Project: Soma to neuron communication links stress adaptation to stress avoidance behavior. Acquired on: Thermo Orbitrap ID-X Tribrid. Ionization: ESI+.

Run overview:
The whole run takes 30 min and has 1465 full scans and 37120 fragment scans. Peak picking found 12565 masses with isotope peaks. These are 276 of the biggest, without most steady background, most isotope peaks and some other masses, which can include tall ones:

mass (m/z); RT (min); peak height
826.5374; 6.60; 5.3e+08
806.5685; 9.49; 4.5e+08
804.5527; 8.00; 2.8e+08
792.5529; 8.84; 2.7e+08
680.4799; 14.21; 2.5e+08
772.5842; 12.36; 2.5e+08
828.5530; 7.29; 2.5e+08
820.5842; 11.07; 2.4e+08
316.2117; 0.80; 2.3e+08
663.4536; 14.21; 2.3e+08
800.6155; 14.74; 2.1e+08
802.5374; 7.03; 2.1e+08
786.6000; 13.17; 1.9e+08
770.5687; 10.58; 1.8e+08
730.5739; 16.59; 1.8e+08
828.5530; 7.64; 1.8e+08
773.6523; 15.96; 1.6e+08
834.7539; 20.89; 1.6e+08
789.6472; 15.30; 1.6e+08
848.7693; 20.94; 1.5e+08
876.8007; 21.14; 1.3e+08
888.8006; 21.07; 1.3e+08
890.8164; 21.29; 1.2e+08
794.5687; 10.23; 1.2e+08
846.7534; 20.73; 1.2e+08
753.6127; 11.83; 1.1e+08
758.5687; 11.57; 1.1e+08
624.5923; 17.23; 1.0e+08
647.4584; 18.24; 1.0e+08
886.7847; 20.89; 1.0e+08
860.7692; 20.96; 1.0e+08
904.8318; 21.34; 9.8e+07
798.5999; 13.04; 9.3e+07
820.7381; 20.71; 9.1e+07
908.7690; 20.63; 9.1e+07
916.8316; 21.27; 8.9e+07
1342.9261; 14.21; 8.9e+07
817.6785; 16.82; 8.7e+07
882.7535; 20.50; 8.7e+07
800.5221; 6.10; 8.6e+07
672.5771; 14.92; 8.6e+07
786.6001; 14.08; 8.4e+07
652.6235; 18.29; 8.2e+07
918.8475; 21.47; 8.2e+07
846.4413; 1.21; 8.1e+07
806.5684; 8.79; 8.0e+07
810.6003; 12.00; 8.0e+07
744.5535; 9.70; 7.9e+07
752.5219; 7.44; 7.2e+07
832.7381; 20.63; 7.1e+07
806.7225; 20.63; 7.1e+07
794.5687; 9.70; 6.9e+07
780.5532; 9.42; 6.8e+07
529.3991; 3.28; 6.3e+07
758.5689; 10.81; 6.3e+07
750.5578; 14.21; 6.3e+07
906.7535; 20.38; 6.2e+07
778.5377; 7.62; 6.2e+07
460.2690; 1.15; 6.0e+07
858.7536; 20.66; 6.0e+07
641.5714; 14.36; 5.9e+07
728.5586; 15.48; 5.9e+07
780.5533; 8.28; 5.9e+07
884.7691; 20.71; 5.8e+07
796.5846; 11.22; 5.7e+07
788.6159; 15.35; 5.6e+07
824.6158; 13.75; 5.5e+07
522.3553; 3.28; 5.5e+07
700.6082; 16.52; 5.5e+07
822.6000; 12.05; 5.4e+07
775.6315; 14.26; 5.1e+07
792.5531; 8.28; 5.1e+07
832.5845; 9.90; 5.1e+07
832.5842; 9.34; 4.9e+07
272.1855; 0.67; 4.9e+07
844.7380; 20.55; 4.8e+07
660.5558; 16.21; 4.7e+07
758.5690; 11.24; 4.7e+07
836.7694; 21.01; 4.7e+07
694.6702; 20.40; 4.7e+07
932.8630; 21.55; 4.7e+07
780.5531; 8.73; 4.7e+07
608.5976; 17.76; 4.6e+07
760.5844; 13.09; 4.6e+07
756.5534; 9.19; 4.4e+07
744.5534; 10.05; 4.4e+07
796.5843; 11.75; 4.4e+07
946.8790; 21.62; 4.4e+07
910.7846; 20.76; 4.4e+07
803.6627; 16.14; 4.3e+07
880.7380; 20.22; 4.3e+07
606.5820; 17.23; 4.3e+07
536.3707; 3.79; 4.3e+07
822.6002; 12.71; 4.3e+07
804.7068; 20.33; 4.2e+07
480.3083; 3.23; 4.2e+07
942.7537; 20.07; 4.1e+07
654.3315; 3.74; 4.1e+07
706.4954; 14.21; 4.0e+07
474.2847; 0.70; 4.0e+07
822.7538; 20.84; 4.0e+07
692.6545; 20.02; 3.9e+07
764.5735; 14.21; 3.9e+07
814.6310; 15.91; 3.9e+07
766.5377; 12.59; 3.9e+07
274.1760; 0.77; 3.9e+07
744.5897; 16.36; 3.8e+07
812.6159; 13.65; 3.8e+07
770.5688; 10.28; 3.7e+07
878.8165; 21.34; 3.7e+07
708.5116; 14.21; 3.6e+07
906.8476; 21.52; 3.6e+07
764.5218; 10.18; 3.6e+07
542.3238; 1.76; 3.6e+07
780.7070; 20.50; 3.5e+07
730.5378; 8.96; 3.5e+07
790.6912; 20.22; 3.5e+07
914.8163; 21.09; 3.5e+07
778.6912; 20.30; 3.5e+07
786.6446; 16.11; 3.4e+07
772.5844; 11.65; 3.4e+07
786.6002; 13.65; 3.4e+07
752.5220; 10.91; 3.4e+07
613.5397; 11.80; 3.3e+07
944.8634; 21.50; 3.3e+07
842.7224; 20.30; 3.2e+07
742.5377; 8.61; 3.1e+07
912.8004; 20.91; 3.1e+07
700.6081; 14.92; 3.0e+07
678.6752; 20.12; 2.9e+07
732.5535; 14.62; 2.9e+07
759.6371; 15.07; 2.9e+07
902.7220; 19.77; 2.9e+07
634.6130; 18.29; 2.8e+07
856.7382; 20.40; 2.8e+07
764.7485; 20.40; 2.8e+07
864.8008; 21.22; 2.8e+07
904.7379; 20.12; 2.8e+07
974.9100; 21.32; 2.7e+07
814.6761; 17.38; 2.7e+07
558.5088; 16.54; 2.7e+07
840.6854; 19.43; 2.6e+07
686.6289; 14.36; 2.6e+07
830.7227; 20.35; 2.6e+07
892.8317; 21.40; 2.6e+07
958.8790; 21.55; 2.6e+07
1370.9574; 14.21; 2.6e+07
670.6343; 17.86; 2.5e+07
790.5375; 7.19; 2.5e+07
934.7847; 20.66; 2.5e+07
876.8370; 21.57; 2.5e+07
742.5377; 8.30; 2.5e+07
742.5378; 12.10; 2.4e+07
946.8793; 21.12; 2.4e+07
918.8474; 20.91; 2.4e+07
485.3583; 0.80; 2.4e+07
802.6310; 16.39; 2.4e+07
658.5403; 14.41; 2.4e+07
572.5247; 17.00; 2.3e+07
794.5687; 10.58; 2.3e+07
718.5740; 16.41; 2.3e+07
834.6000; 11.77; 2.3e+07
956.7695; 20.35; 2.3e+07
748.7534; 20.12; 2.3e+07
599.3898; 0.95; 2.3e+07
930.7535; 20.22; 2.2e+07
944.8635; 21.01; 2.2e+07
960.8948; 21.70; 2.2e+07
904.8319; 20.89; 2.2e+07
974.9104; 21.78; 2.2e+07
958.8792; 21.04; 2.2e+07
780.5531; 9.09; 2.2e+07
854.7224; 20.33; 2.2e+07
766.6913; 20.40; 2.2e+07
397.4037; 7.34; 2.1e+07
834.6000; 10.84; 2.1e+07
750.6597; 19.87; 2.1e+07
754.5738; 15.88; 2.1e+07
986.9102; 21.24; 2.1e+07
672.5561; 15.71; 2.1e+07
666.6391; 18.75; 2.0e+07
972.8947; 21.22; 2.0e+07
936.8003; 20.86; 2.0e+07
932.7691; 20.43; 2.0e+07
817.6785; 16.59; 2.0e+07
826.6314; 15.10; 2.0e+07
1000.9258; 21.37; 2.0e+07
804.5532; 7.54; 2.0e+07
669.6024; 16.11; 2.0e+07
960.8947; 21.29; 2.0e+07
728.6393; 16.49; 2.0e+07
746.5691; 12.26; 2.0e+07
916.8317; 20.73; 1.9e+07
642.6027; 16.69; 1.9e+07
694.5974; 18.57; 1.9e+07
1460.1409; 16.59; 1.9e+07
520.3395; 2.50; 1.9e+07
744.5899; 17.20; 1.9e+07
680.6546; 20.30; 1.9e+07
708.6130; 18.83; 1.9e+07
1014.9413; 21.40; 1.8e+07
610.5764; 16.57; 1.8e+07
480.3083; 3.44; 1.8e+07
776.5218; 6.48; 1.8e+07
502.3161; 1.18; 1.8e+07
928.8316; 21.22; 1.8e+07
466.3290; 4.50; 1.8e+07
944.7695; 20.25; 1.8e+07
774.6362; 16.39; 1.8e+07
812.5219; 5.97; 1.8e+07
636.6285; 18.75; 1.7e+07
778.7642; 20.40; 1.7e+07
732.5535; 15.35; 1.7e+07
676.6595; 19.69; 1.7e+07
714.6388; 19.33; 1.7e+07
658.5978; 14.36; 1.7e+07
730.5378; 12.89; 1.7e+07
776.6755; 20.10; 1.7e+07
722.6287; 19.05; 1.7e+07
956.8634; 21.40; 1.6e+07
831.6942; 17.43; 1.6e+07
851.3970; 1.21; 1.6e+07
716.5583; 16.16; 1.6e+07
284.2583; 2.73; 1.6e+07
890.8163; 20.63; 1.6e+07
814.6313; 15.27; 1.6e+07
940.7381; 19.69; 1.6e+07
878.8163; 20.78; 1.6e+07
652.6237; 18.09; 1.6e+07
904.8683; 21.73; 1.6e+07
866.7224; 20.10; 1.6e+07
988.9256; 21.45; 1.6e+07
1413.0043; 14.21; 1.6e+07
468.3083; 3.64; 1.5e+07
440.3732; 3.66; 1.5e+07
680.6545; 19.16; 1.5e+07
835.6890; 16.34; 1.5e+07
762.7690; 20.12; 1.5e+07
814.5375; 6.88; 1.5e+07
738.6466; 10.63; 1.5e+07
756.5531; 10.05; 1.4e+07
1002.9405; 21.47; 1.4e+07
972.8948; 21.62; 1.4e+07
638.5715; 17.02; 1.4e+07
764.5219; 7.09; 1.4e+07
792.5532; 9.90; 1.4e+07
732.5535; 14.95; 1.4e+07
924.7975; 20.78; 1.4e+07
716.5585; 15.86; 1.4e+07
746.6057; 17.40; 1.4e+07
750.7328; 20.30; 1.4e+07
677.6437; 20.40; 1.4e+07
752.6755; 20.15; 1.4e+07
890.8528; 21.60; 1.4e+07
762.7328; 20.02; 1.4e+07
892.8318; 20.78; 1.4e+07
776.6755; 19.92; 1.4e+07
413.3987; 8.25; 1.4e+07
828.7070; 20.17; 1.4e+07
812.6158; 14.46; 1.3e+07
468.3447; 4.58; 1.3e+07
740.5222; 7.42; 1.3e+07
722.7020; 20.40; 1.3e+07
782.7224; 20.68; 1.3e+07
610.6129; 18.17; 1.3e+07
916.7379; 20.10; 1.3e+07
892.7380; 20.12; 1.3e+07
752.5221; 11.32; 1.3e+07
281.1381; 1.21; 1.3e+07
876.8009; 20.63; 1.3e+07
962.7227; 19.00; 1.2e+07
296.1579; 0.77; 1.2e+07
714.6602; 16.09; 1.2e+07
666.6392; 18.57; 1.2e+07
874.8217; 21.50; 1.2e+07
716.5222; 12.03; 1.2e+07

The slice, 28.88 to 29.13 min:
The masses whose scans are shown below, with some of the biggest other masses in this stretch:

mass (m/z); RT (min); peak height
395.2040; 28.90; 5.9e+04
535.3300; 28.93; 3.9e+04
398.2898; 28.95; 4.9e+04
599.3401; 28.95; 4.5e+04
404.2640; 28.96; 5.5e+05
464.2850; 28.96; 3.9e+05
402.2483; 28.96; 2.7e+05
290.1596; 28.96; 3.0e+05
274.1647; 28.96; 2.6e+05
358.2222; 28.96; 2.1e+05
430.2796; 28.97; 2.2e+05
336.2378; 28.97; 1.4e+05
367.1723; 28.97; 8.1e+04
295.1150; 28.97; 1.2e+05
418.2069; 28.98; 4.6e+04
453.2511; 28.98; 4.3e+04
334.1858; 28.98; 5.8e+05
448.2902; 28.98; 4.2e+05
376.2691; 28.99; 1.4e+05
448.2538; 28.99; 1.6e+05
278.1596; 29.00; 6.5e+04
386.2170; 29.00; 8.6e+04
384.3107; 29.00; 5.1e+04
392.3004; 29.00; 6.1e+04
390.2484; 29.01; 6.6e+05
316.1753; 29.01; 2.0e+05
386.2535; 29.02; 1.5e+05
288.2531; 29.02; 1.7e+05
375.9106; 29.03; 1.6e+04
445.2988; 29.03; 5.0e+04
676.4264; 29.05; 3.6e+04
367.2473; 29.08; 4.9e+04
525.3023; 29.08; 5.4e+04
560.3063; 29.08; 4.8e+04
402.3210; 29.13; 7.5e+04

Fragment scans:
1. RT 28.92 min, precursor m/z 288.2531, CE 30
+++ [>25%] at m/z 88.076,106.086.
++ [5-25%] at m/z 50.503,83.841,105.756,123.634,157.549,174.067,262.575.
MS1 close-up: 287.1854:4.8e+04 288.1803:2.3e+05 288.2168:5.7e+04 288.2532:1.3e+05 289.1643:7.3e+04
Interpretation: Tentatively Lauryl diethanolamide, CCCCCCCCCCCC(=O)N(CCO)CCO or a related isomer (C16H33NO3, [M+H]+). The spectrum may be mixed.
Candidates for C16H33NO3 [M+H]+, with the chance of each: Lauryl diethanolamide, CCCCCCCCCCCC(=O)N(CCO)CCO (49%); something else (51%)
Annotated peaks: 106.086: C4H12NO2+; 88.076: C4H10NO+

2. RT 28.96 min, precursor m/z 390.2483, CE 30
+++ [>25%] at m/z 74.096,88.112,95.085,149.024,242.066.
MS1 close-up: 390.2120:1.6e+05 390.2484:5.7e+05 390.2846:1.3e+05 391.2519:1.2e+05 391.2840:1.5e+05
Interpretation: Best ion formula, uncertain: C19H36NO7+. A better scan would help confirm this.
Annotated peaks: 95.085: C7H11+; 88.112: C5H14N+; 74.096: C4H12N+

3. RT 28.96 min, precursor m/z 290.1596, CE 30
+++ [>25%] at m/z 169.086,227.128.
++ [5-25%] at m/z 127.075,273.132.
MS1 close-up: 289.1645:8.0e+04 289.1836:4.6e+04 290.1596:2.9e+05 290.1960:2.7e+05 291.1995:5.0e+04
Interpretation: Ion formula C13H24NO6+; adduct and structure open.
Annotated peaks: 227.128: C12H19O4+; 169.086: C9H13O3+; 127.075: C7H11O2+

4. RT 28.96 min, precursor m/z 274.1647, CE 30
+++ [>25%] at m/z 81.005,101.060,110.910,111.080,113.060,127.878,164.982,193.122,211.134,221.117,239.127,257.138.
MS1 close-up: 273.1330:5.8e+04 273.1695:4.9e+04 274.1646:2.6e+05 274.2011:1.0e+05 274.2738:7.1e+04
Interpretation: C13H24NO5+; most likely C13H20O5 as [M+NH4]+. No structure assigned.
Annotated peaks: 257.138: C13H21O5+; 239.127: C13H19O4+; 221.117: C13H17O3+; 193.122: C12H17O2+; 113.060: C6H9O2+; 111.080: C7H11O+; 101.060: C5H9O2+

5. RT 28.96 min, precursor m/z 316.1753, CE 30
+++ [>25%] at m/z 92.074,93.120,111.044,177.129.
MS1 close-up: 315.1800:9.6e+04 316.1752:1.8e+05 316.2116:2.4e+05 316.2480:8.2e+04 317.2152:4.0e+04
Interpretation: Best ion formula, uncertain: C15H26NO6+. The spectrum may be mixed.

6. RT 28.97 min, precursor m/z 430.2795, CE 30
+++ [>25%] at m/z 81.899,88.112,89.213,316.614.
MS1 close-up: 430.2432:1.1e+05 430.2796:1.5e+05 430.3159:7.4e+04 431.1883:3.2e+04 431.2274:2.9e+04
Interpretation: Best ion formula, uncertain: C22H40NO7+. Another ion of the same compound would help confirm this. The spectrum may be mixed.
Annotated peaks: 88.112: C5H14N+

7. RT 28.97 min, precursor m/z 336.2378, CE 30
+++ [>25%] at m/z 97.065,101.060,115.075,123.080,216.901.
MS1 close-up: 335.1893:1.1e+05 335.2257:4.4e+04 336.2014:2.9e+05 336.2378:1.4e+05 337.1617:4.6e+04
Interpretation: Ion formula C16H34NO6+; adduct and structure open.
Annotated peaks: 123.080: C8H11O+; 115.075: C6H11O2+; 101.060: C5H9O2+; 97.065: C6H9O+

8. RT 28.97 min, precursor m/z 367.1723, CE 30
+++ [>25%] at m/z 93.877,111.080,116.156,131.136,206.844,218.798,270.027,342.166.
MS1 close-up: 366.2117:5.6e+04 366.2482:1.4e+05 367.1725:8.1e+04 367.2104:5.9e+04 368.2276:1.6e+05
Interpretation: Ion formula C17H28NaO7+; adduct and structure open. Another ion of the same compound would help confirm this. Much of the strong signal is not assigned to this ion. The spectrum may be mixed.

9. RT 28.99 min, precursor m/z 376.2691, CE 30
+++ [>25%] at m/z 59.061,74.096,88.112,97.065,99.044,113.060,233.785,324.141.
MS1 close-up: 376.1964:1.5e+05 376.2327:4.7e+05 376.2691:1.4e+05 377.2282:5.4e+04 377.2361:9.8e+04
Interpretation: Best ion formula, uncertain: C19H38NO6+. A better scan would help confirm this. The spectrum may be mixed.
Annotated peaks: 113.060: C6H9O2+; 99.044: C5H7O2+; 97.065: C6H9O+; 88.112: C5H14N+; 74.096: C4H12N+

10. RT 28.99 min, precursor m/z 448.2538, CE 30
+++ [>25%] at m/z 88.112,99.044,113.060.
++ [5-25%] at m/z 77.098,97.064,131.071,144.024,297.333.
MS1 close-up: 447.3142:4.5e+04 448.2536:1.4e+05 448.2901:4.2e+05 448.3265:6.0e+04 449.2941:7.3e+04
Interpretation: Best ion formula, uncertain: C21H38NO9+. The spectrum may be mixed.
Annotated peaks: 113.060: C6H9O2+; 99.044: C5H7O2+; 97.064: C6H9O+; 88.112: C5H14N+

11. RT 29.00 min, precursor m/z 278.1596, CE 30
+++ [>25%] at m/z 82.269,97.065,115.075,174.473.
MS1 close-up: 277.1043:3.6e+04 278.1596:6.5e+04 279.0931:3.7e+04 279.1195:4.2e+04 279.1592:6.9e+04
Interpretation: Best ion formula, uncertain: C12H24NO6+. A better scan would help confirm this.
Annotated peaks: 115.075: C6H11O2+; 97.065: C6H9O+

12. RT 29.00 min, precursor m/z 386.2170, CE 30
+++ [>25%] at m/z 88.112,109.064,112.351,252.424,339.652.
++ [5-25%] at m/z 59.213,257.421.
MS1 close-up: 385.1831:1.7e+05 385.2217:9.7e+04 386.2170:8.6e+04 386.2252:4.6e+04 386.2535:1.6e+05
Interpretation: Best ion formula, uncertain: C19H32NO7+. Another ion of the same compound would help confirm this. Much of the strong signal is not assigned to this ion. The spectrum may be mixed.

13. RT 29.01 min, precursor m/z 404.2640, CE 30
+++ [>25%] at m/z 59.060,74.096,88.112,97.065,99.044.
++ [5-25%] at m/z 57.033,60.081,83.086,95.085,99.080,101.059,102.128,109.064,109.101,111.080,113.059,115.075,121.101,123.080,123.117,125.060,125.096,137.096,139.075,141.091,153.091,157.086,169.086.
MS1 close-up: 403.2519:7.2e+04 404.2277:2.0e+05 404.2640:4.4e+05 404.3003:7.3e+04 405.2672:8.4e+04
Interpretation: Best ion formula, uncertain: C20H38NO7+.
Annotated peaks: 169.086: C9H13O3+; 157.086: C8H13O3+; 153.091: C9H13O2+; 141.091: C8H13O2+; 139.075: C8H11O2+; 137.096: C9H13O+; 125.096: C8H13O+; 125.060: C7H9O2+; 123.117: C9H15+; 123.080: C8H11O+; 121.101: C9H13+; 115.075: C6H11O2+; 113.059: C6H9O2+; 111.080: C7H11O+; 109.101: C8H13+; 109.064: C7H9O+; 102.128: C6H16N+; 101.059: C5H9O2+; 99.080: C6H11O+; 99.044: C5H7O2+; 97.065: C6H9O+; 95.085: C7H11+; 88.112: C5H14N+; 83.086: C6H11+; 74.096: C4H12N+; 60.081: C3H10N+; 57.033: C3H5O+

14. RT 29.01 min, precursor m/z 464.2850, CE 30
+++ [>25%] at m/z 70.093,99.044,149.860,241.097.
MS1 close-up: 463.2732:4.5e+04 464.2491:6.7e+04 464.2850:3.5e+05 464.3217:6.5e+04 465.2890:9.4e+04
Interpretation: Best ion formula, uncertain: C22H42NO9+. A better scan would help confirm this. Much of the strong signal is not assigned to this ion.

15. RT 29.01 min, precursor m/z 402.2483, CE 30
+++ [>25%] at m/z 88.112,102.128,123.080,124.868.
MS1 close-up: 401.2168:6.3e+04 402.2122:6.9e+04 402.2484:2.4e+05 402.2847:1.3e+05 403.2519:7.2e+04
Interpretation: Best ion formula, uncertain: C20H36NO7+. A better scan would help confirm this. The spectrum may be mixed.
Annotated peaks: 123.080: C8H11O+; 102.128: C6H16N+; 88.112: C5H14N+

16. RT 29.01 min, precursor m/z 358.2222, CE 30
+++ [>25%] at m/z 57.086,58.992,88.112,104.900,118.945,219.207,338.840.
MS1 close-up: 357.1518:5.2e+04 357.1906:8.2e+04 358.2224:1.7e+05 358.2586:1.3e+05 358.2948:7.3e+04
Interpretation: Best ion formula, uncertain: C18H32NO6+. A better scan would help confirm this. Much of the strong signal is not assigned to this ion. The spectrum may be mixed.

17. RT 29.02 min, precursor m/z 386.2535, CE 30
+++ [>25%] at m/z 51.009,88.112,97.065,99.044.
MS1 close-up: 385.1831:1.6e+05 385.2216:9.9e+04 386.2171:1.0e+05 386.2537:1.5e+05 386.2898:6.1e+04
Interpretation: Best ion formula, uncertain: C20H36NO6+. The spectrum may be mixed.
Candidates for C20H35NO6 [M+H]+, with the chance of each: C=CC(=O)OCCNC(=O)OCCCCCC(=O)OCC(CC)CCCC (11%); something else (89%)
Annotated peaks: 99.044: C5H7O2+; 97.065: C6H9O+; 88.112: C5H14N+

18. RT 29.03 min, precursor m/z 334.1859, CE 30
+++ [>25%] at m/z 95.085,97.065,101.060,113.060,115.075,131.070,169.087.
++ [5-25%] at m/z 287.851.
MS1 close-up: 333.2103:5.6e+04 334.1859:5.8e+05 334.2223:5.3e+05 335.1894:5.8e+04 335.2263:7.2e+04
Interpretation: C15H28NO7+; most likely C15H24O7 as [M+NH4]+. No structure assigned. The spectrum may be mixed.
Annotated peaks: 131.070: C6H11O3+; 115.075: C6H11O2+; 113.060: C6H9O2+; 101.060: C5H9O2+; 97.065: C6H9O+; 95.085: C7H11+

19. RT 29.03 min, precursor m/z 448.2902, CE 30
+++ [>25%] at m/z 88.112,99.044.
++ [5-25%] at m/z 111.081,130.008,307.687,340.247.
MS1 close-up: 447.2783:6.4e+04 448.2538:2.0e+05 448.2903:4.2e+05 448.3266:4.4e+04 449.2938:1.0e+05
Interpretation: Ion formula C22H42NO8+; adduct and structure open. A better scan would help confirm this.
Annotated peaks: 340.247: C19H34NO4+; 111.081: C7H11O+; 99.044: C5H7O2+

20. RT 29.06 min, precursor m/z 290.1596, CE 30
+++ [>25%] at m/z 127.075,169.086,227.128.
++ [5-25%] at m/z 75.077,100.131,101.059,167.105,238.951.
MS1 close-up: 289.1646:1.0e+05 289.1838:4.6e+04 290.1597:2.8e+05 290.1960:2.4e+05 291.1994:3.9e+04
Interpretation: C13H24NO6+; most likely C13H20O6 as [M+NH4]+. No structure assigned. The spectrum may be mixed.
Annotated peaks: 227.128: C12H19O4+; 169.086: C9H13O3+; 167.105: C10H15O2+; 127.075: C7H11O2+; 101.059: C5H9O2+

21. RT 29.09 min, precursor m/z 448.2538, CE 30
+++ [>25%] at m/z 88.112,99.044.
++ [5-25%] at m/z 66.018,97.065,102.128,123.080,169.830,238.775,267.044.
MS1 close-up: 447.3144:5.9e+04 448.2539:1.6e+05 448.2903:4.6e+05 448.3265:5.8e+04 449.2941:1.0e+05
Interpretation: Fragments with one fitting formula: 123.080 C8H11O+, 102.128 C6H16N+, 99.044 C5H7O2+, 97.065 C6H9O+, 88.112 C5H14N+. No formula scored well. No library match. The spectrum may be mixed.

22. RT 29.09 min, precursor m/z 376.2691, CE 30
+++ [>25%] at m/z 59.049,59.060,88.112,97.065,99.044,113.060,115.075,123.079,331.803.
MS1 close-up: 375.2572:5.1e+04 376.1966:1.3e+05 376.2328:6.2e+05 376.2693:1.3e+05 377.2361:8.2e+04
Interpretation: Best ion formula, uncertain: C19H38NO6+. A better scan would help confirm this. The spectrum may be mixed.
Annotated peaks: 123.079: C8H11O+; 115.075: C6H11O2+; 113.060: C6H9O2+; 99.044: C5H7O2+; 97.065: C6H9O+; 88.112: C5H14N+; 59.049: C3H7O+

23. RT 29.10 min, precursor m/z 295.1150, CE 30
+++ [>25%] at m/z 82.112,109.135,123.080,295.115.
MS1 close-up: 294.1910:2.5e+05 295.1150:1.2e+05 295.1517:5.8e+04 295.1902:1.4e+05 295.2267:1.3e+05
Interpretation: Ion formula C13H20NaO6+; adduct and structure open. Another ion of the same compound would help confirm this. The spectrum may be mixed.

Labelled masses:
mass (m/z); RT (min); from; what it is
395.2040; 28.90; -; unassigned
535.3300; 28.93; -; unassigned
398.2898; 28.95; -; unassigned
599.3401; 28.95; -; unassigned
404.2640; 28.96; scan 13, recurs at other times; tentatively C20H38NO7+ (perhaps background, or a peak's tail)
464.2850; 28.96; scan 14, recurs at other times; tentatively C22H42NO9+ (the spectrum may be mixed) (perhaps background, or a peak's tail)
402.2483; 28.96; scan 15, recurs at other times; tentatively C20H36NO7+ (the spectrum may be mixed) (perhaps background, or a peak's tail)
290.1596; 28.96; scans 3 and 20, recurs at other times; probably C13H20O6 [M+NH4]+ (the spectrum may be mixed) (perhaps background, or a peak's tail)
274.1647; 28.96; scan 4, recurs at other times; probably C13H20O5 [M+NH4]+ (perhaps background, or a peak's tail)
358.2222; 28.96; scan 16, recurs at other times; tentatively C18H32NO6+ (the spectrum may be mixed) (perhaps background, or a peak's tail)
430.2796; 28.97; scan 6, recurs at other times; tentatively C22H40NO7+ (the spectrum may be mixed) (perhaps background, or a peak's tail)
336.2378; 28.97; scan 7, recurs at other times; C16H34NO6+ (perhaps background, or a peak's tail)
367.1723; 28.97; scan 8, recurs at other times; probably C17H28NaO7+ (the spectrum may be mixed) (perhaps background, or a peak's tail)
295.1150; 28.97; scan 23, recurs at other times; probably C13H20NaO6+ (the spectrum may be mixed) (perhaps background, or a peak's tail)
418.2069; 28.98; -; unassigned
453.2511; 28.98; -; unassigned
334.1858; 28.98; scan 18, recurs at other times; probably C15H24O7 [M+NH4]+ (the spectrum may be mixed) (perhaps background, or a peak's tail)
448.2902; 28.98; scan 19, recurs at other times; probably C22H42NO8+ (perhaps background, or a peak's tail)
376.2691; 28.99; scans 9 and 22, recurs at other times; tentatively C19H38NO6+ (the spectrum may be mixed) (perhaps background, or a peak's tail)
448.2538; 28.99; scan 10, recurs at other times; tentatively C21H38NO9+ (the spectrum may be mixed) (perhaps background, or a peak's tail)
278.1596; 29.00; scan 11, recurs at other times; tentatively C12H24NO6+ (perhaps background, or a peak's tail)
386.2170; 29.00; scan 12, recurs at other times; tentatively C19H32NO7+ (the spectrum may be mixed) (perhaps background, or a peak's tail)
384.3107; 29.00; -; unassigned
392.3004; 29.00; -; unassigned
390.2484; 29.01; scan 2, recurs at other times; tentatively C19H36NO7+ (perhaps background, or a peak's tail)
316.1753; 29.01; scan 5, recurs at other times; tentatively C15H26NO6+ (the spectrum may be mixed) (perhaps background, or a peak's tail)
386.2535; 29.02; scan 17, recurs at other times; tentatively C20H36NO6+ (the spectrum may be mixed) (perhaps background, or a peak's tail)
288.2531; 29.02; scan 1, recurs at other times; tentatively Lauryl diethanolamide or an isomer, C16H33NO3 [M+H]+ (the spectrum may be mixed), usually a lab contaminant (perhaps background, or a peak's tail)
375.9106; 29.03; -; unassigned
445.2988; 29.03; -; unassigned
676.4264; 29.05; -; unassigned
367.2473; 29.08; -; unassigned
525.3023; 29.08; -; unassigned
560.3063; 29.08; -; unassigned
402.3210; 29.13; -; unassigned